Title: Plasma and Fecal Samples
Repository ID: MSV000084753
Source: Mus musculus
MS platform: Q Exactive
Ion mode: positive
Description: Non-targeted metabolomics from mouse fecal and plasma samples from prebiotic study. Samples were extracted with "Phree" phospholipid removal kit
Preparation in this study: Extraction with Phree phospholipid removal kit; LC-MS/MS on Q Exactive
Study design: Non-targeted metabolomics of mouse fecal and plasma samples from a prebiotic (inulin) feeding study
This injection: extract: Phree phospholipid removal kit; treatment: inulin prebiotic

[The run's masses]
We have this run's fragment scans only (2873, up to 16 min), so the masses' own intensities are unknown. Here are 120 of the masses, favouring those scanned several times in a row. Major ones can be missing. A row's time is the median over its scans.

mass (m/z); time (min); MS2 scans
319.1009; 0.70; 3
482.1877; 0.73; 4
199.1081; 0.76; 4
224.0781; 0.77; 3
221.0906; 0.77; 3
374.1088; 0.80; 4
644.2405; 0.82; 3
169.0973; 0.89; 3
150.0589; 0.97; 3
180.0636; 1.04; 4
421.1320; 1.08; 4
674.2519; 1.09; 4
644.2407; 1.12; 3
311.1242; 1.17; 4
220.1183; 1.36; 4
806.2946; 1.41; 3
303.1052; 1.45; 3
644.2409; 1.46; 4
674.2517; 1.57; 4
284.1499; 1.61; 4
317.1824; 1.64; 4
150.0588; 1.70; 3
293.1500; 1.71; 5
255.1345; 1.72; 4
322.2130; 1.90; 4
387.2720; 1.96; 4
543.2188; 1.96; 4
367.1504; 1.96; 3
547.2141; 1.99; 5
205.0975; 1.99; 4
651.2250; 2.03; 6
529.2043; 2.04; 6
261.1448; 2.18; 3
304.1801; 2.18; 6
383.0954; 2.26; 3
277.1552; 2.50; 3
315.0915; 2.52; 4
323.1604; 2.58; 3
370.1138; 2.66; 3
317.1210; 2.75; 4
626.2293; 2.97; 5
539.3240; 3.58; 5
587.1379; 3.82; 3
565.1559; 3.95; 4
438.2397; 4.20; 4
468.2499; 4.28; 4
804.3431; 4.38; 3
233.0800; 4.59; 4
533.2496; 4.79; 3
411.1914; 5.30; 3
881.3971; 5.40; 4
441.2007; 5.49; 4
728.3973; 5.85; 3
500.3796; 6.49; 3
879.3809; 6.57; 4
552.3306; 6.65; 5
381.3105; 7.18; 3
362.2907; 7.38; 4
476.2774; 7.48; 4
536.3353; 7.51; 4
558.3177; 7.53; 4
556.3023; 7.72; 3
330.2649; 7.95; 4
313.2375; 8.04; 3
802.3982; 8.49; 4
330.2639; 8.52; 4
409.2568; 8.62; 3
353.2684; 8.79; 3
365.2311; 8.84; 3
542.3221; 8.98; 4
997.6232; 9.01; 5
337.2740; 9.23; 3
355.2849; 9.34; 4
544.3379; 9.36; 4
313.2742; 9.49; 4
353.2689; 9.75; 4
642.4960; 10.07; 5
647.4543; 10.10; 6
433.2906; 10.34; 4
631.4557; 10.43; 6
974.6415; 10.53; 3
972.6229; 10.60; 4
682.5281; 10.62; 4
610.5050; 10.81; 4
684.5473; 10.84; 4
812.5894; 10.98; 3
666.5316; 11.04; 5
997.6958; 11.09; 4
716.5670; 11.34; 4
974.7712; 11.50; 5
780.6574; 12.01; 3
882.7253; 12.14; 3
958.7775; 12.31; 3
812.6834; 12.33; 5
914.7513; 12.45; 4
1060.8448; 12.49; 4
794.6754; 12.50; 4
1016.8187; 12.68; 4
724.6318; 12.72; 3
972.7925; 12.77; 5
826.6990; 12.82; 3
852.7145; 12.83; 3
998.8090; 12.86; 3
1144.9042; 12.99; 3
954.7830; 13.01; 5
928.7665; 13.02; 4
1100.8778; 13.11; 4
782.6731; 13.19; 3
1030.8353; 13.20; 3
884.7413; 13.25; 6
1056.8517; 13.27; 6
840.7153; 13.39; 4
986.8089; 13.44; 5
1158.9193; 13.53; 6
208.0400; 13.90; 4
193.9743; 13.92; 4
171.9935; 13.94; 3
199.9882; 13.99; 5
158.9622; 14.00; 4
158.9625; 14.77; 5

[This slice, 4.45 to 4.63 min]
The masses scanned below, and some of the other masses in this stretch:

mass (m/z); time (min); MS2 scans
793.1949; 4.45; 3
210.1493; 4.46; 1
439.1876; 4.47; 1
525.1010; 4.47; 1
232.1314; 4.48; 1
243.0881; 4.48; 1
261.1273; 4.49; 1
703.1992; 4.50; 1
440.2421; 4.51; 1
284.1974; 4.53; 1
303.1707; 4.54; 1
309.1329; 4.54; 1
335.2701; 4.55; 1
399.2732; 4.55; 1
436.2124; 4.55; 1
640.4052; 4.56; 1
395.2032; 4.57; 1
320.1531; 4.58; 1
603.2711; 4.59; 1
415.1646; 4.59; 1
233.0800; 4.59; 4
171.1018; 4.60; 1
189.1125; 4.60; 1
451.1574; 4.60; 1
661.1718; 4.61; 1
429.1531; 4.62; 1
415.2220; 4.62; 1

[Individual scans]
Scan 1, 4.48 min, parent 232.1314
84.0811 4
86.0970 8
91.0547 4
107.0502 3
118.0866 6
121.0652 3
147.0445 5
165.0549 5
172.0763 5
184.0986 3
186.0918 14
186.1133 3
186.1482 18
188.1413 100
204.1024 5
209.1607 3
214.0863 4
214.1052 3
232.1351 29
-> C12H19NNaO2+; most likely C12H19NO2 as [M+Na]+. No structure assigned. This ion alone may not settle the call.
Assigned peaks: 86.0970 = C5H12N+ | 118.0866 = C5H12NO2+ | 188.1413 = C11H19NNa+ (loss of CO2)

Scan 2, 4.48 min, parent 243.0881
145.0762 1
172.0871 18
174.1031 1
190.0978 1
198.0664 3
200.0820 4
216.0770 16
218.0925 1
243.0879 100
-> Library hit: lumichrome; C12H10N4O2; [M+H]+; Cc1cc2nc3[nH]c(=O)[nH]c(=O)c3nc2cc1C.
Assigned peaks: 172.0871 = C10H10N3+ (loss of C2HNO2) | 198.0664 = C11H8N3O+ (loss of CH3NO) | 200.0820 = C11H10N3O+ (loss of HNCO) | 216.0770 = C11H10N3O2+ (loss of HCN) | 243.0879 = precursor

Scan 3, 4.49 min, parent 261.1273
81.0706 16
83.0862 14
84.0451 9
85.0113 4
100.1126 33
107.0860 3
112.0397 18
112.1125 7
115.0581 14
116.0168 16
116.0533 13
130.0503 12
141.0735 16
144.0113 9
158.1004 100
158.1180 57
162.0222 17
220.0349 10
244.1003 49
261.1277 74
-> Tentatively 2-[(2-pentyl-1,3-thiazolidine-4-carbonyl)amino]acetic acid, CCCCCC1NC(C(=O)NCC(=O)O)CS1 or a related isomer (C11H20N2O3S, [M+H]+). Class: Carboxylic acids and derivatives.
Assigned peaks: 81.0706 = C6H9+ | 83.0862 = C6H11+ | 84.0451 = C4H6NO+ | 100.1126 = C6H14N+ | 112.0397 = C5H6NO2+ | 112.1125 = C7H14N+ | 115.0581 = C6H11S+ | 116.0168 = C4H6NOS+ | 116.0533 = C5H10NS+ | 130.0503 = C5H8NO3+ | 141.0735 = C8H13S+ | 144.0113 = C5H6NO2S+ | 158.1004 = C8H16NS+ | 158.1180 = C8H16NO2+ | 162.0222 = C5H8NO3S+ (loss of C6H13N) | 244.1003 = C11H18NO3S+ (loss of NH3) | 261.1277 = precursor

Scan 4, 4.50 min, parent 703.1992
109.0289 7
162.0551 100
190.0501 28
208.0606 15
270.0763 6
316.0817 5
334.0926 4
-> Low-mass fragments fit 109.0289 C6H5O2+. Candidate ion formulas, none certain: C32H35N2O16+, score 0.32.

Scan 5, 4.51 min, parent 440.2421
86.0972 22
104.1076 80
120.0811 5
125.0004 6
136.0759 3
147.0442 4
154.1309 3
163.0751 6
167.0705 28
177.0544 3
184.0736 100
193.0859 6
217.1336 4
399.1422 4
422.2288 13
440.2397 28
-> Tentatively the lipid PC 11:0 (C19H38NO8P, [M+H]+).
Assigned peaks: 86.0972 = C5H12N+ | 104.1076 = C5H14NO+ | 120.0811 = C8H10N+ | 125.0004 = C2H6O4P+ | 147.0442 = C9H7O2+ | 163.0751 = C10H11O2+ | 167.0705 = C9H11O3+ | 184.0736 = C5H15NO4P+ | 193.0859 = C11H13O3+ | 440.2397 = precursor

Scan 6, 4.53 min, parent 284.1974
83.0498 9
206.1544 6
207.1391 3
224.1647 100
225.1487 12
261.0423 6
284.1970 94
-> Candidate ion formulas, none certain: C14H26N3O3+, score 0.82. If right, neutral C14H25N3O3, [M+H]+. Assuming C14H26N3O3+: peaks explained: 225.1487 C13H21O3+, 224.1647 C13H22NO2+, 206.1544 C13H20NO+, 83.0498 C5H7O+.

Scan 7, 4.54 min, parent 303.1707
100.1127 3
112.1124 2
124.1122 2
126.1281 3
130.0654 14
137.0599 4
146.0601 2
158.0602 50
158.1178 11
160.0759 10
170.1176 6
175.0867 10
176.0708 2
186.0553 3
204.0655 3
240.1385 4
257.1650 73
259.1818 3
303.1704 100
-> C17H23N2O3+; most likely C17H22N2O3 as [M+H]+. No structure assigned.
Assigned peaks: 126.1281 = C8H16N+ | 130.0654 = C9H8N+ | 137.0599 = C8H9O2+ | 158.0602 = C10H8NO+ | 158.1178 = C8H16NO2+ | 160.0759 = C10H10NO+ | 170.1176 = C9H16NO2+ | 175.0867 = C10H11N2O+ | 240.1385 = C16H18NO+ (loss of CH5NO2) | 257.1650 = C16H21N2O+ (loss of CH2O2) | 303.1704 = precursor

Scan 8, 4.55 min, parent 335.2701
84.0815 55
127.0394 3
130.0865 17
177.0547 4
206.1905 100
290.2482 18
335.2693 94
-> Composition C20H35N2O2+; not identified further. Class: Carboxylic acids and derivatives.
Assigned peaks: 84.0815 = C5H10N+ | 130.0865 = C6H12NO2+ | 206.1905 = C14H24N+ | 290.2482 = C19H32NO+ (loss of CH3NO) | 335.2693 = precursor

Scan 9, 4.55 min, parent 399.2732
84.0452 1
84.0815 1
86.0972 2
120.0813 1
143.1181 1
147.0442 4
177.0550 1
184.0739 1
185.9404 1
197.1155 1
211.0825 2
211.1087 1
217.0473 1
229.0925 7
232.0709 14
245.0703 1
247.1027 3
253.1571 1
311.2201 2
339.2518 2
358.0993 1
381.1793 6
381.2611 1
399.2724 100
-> Mass differences fit C2H4O2 to 339.2518. Low-mass fragments fit 86.0972 C5H12N+, 84.0815 C5H10N+.

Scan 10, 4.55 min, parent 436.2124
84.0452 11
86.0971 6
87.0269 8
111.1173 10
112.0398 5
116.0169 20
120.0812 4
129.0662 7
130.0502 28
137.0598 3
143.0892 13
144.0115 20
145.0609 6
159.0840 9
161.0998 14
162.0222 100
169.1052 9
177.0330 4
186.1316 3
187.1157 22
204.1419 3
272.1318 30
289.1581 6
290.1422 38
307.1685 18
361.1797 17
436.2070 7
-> C18H34N3O7S+; most likely C18H33N3O7S as [M+H]+. No structure assigned. Class: Carboxylic acids and derivatives.
Assigned peaks: 84.0452 = C4H6NO+ | 86.0971 = C5H12N+ | 87.0269 = C4H7S+ | 111.1173 = C8H15+ | 112.0398 = C5H6NO2+ | 116.0169 = C4H6NOS+ | 129.0662 = C5H9N2O2+ | 130.0502 = C5H8NO3+ | 143.0892 = C8H15S+ | 144.0115 = C5H6NO2S+ | 145.0609 = C5H9N2O3+ | 159.0840 = C8H15OS+ | 161.0998 = C8H17OS+ | 162.0222 = C5H8NO3S+ | 169.1052 = C10H17S+ | 187.1157 = C10H19OS+ | 272.1318 = C13H22NO3S+ | 289.1581 = C13H25N2O3S+ | 290.1422 = C13H24NO4S+ | 307.1685 = C13H27N2O4S+ | 361.1797 = C16H29N2O5S+ (loss of C2H5NO2)

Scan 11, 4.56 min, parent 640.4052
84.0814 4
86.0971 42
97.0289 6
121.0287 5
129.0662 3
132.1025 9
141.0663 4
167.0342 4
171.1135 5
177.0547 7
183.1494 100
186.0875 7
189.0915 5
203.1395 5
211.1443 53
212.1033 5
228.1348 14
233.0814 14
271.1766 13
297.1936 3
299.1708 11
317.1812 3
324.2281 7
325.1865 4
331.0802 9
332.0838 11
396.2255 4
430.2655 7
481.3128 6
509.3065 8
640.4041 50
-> Low-mass fragments fit 171.1135 C8H15N2O2+, 132.1025 C6H14NO2+, 97.0289 C5H5O2+, 86.0971 C5H12N+.

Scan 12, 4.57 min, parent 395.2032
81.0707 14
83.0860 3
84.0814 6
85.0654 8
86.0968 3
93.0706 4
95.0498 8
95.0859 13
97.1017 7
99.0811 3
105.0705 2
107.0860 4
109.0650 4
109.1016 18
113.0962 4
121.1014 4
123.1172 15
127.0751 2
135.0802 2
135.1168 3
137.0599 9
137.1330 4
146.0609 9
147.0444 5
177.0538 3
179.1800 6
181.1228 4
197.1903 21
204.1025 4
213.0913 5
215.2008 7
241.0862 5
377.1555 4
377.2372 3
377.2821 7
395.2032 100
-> Low-mass fragments fit 137.1330 C10H17+, 135.1168 C10H15+, 123.1172 C9H15+, 121.1014 C9H13+, 109.1016 C8H13+, 109.0650 C7H9O+, 107.0860 C8H11+, 105.0705 C8H9+, 99.0811 C6H11O+, 97.1017 C7H13+, 95.0859 C7H11+, 95.0498 C6H7O+, 93.0706 C7H9+, 86.0968 C5H12N+, 85.0654 C5H9O+, 84.0814 C5H10N+, 83.0860 C6H11+, 81.0707 C6H9+. Candidate ion formulas, none certain: C16H31N2O9+, score 0.33.

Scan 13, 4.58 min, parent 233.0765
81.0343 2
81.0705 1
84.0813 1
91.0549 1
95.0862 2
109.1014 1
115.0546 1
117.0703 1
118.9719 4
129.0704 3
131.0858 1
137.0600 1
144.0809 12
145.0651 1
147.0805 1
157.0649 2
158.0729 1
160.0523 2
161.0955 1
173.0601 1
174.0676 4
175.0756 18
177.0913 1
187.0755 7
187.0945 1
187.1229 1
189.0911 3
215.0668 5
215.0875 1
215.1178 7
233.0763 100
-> Mass differences fit H2O to 215.0668. Low-mass fragments fit 144.0809 C10H10N+, 129.0704 C10H9+, 117.0703 C9H9+, 81.0705 C6H9+, 81.0343 C5H5O+.

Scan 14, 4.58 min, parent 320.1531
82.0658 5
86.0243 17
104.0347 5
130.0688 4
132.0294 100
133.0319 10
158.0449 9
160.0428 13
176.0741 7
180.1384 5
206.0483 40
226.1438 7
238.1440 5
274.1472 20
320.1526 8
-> C14H26NO5S+; most likely C14H25NO5S as [M+H]+. No structure assigned. Class: Carboxylic acids and derivatives.
Ranked candidates for C14H25NO5S [M+H]+: 17% CCCCCC(=O)CC(NC(CCSC)C(=O)O)C(=O)O (in silico) | 83% not listed
Assigned peaks: 82.0658 = C5H8N+ | 86.0243 = C3H4NO2+ | 104.0347 = C3H6NO3+ | 132.0294 = C4H6NO4+ | 158.0449 = C6H8NO4+ | 160.0428 = C6H10NO2S+ | 176.0741 = C7H14NO2S+ | 180.1384 = C11H18NO+ | 206.0483 = C7H12NO4S+ | 226.1438 = C12H20NO3+ (loss of C2H6O2S) | 238.1440 = C13H20NO3+ | 274.1472 = C13H24NO3S+ (loss of CH2O2) | 320.1526 = precursor

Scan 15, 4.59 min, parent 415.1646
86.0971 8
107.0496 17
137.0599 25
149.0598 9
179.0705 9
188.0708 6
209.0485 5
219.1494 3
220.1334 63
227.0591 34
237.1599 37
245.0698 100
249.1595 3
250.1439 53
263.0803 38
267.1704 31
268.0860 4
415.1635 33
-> Low-mass fragments fit 107.0496 C7H7O+, 86.0971 C5H12N+. Candidate ion formulas, none certain: C17H27N4O6S+, score 0.13.

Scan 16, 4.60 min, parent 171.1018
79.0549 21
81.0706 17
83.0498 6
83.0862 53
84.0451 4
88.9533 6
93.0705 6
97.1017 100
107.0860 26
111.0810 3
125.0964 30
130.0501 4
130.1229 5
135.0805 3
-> Composition C9H15O3+; not identified further.
Assigned peaks: 79.0549 = C6H7+ (loss of C3H8O3) | 81.0706 = C6H9+ (loss of C3H6O3) | 83.0498 = C5H7O+ (loss of C4H8O2) | 83.0862 = C6H11+ (loss of C3H4O3) | 93.0705 = C7H9+ (loss of C2H6O3) | 97.1017 = C7H13+ (loss of C2H2O3) | 107.0860 = C8H11+ (loss of CH2O2 + H2O) | 125.0964 = C8H13O+ (loss of CH2O2)

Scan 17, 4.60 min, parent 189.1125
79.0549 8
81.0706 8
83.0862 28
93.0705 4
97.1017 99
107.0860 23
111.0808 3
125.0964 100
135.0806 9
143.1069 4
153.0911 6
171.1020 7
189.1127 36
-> Level 2: Azelaic acid | C9H16O4 | [M+H]+ | OC(=O)CCCCCCCC(=O)O In shorthand, FA 9:1;O2. Compound class: Fatty Acyls.
Assigned peaks: 79.0549 = C6H7+ | 81.0706 = C6H9+ | 83.0862 = C6H11+ | 93.0705 = C7H9+ | 97.1017 = C7H13+ (loss of C2H4O4) | 107.0860 = C8H11+ | 111.0808 = C7H11O+ (loss of C2H6O3) | 125.0964 = C8H13O+ (loss of CH2O2 + H2O) | 135.0806 = C9H11O+ (loss of 3 H2O) | 143.1069 = C8H15O2+ (loss of CH2O2) | 153.0911 = C9H13O2+ (loss of 2 H2O) | 171.1020 = C9H15O3+ (loss of H2O) | 189.1127 = precursor

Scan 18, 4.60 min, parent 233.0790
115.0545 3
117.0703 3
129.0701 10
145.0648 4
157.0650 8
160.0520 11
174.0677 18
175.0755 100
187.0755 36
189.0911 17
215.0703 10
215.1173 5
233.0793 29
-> Best ion formula, uncertain: C11H14NaO4+. This ion alone may not settle the call.
Assigned peaks: 129.0701 = C10H9+ | 157.0650 = C11H9O+ | 160.0520 = C10H8O2+• | 174.0677 = C11H10O2+• | 175.0755 = C11H11O2+ | 233.0793 = precursor

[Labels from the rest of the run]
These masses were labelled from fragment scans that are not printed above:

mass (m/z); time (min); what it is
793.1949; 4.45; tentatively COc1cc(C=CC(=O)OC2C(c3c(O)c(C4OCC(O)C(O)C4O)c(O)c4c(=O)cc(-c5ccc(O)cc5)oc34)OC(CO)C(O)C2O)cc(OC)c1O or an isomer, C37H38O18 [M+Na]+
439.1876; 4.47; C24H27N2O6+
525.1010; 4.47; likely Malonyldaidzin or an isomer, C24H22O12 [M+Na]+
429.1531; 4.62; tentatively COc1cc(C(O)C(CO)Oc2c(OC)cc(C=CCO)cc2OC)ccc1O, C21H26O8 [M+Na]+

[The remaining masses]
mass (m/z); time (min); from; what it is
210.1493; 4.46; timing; probably [M+H]+ of the molecule that gives 232.1314 (C12H19NO2)
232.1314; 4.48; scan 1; probably C12H19NO2 [M+Na]+
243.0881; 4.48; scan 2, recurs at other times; putatively lumichrome, C12H10N4O2 [M+H]+ (perhaps background, or a peak's tail)
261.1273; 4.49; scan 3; tentatively 2-[(2-pentyl-1,3-thiazolidine-4-carbonyl)amino]acetic acid or an isomer, C11H20N2O3S [M+H]+
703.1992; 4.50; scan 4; unknown
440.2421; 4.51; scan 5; tentatively PC 11:0, C19H38NO8P [M+H]+
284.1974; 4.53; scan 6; unknown
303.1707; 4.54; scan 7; probably C17H22N2O3 [M+H]+
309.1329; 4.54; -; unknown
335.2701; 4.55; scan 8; C20H35N2O2+
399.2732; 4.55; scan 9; unknown
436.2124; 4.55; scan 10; probably C18H33N3O7S [M+H]+
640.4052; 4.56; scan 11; unknown
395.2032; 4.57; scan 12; unknown
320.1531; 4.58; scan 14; probably C14H25NO5S [M+H]+
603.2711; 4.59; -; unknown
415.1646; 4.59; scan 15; unknown
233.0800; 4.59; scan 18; tentatively C11H14NaO4+
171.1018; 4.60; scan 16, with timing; probably [M+H-H2O]+ of the molecule that gives 189.1125 (putatively Azelaic acid)
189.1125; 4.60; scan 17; putatively Azelaic acid, C9H16O4 [M+H]+
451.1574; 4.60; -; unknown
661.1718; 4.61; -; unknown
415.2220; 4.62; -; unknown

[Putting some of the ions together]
- At 4.48 min, 2 masses probably come from one molecule, C12H19NO2: 232.1314 [M+Na]+ and 210.1493 [M+H]+.
- At 4.60 min, 2 masses probably come from one molecule, putatively Azelaic acid (C9H16O4): 189.1125 [M+H]+ and 171.1018 [M+H-H2O]+.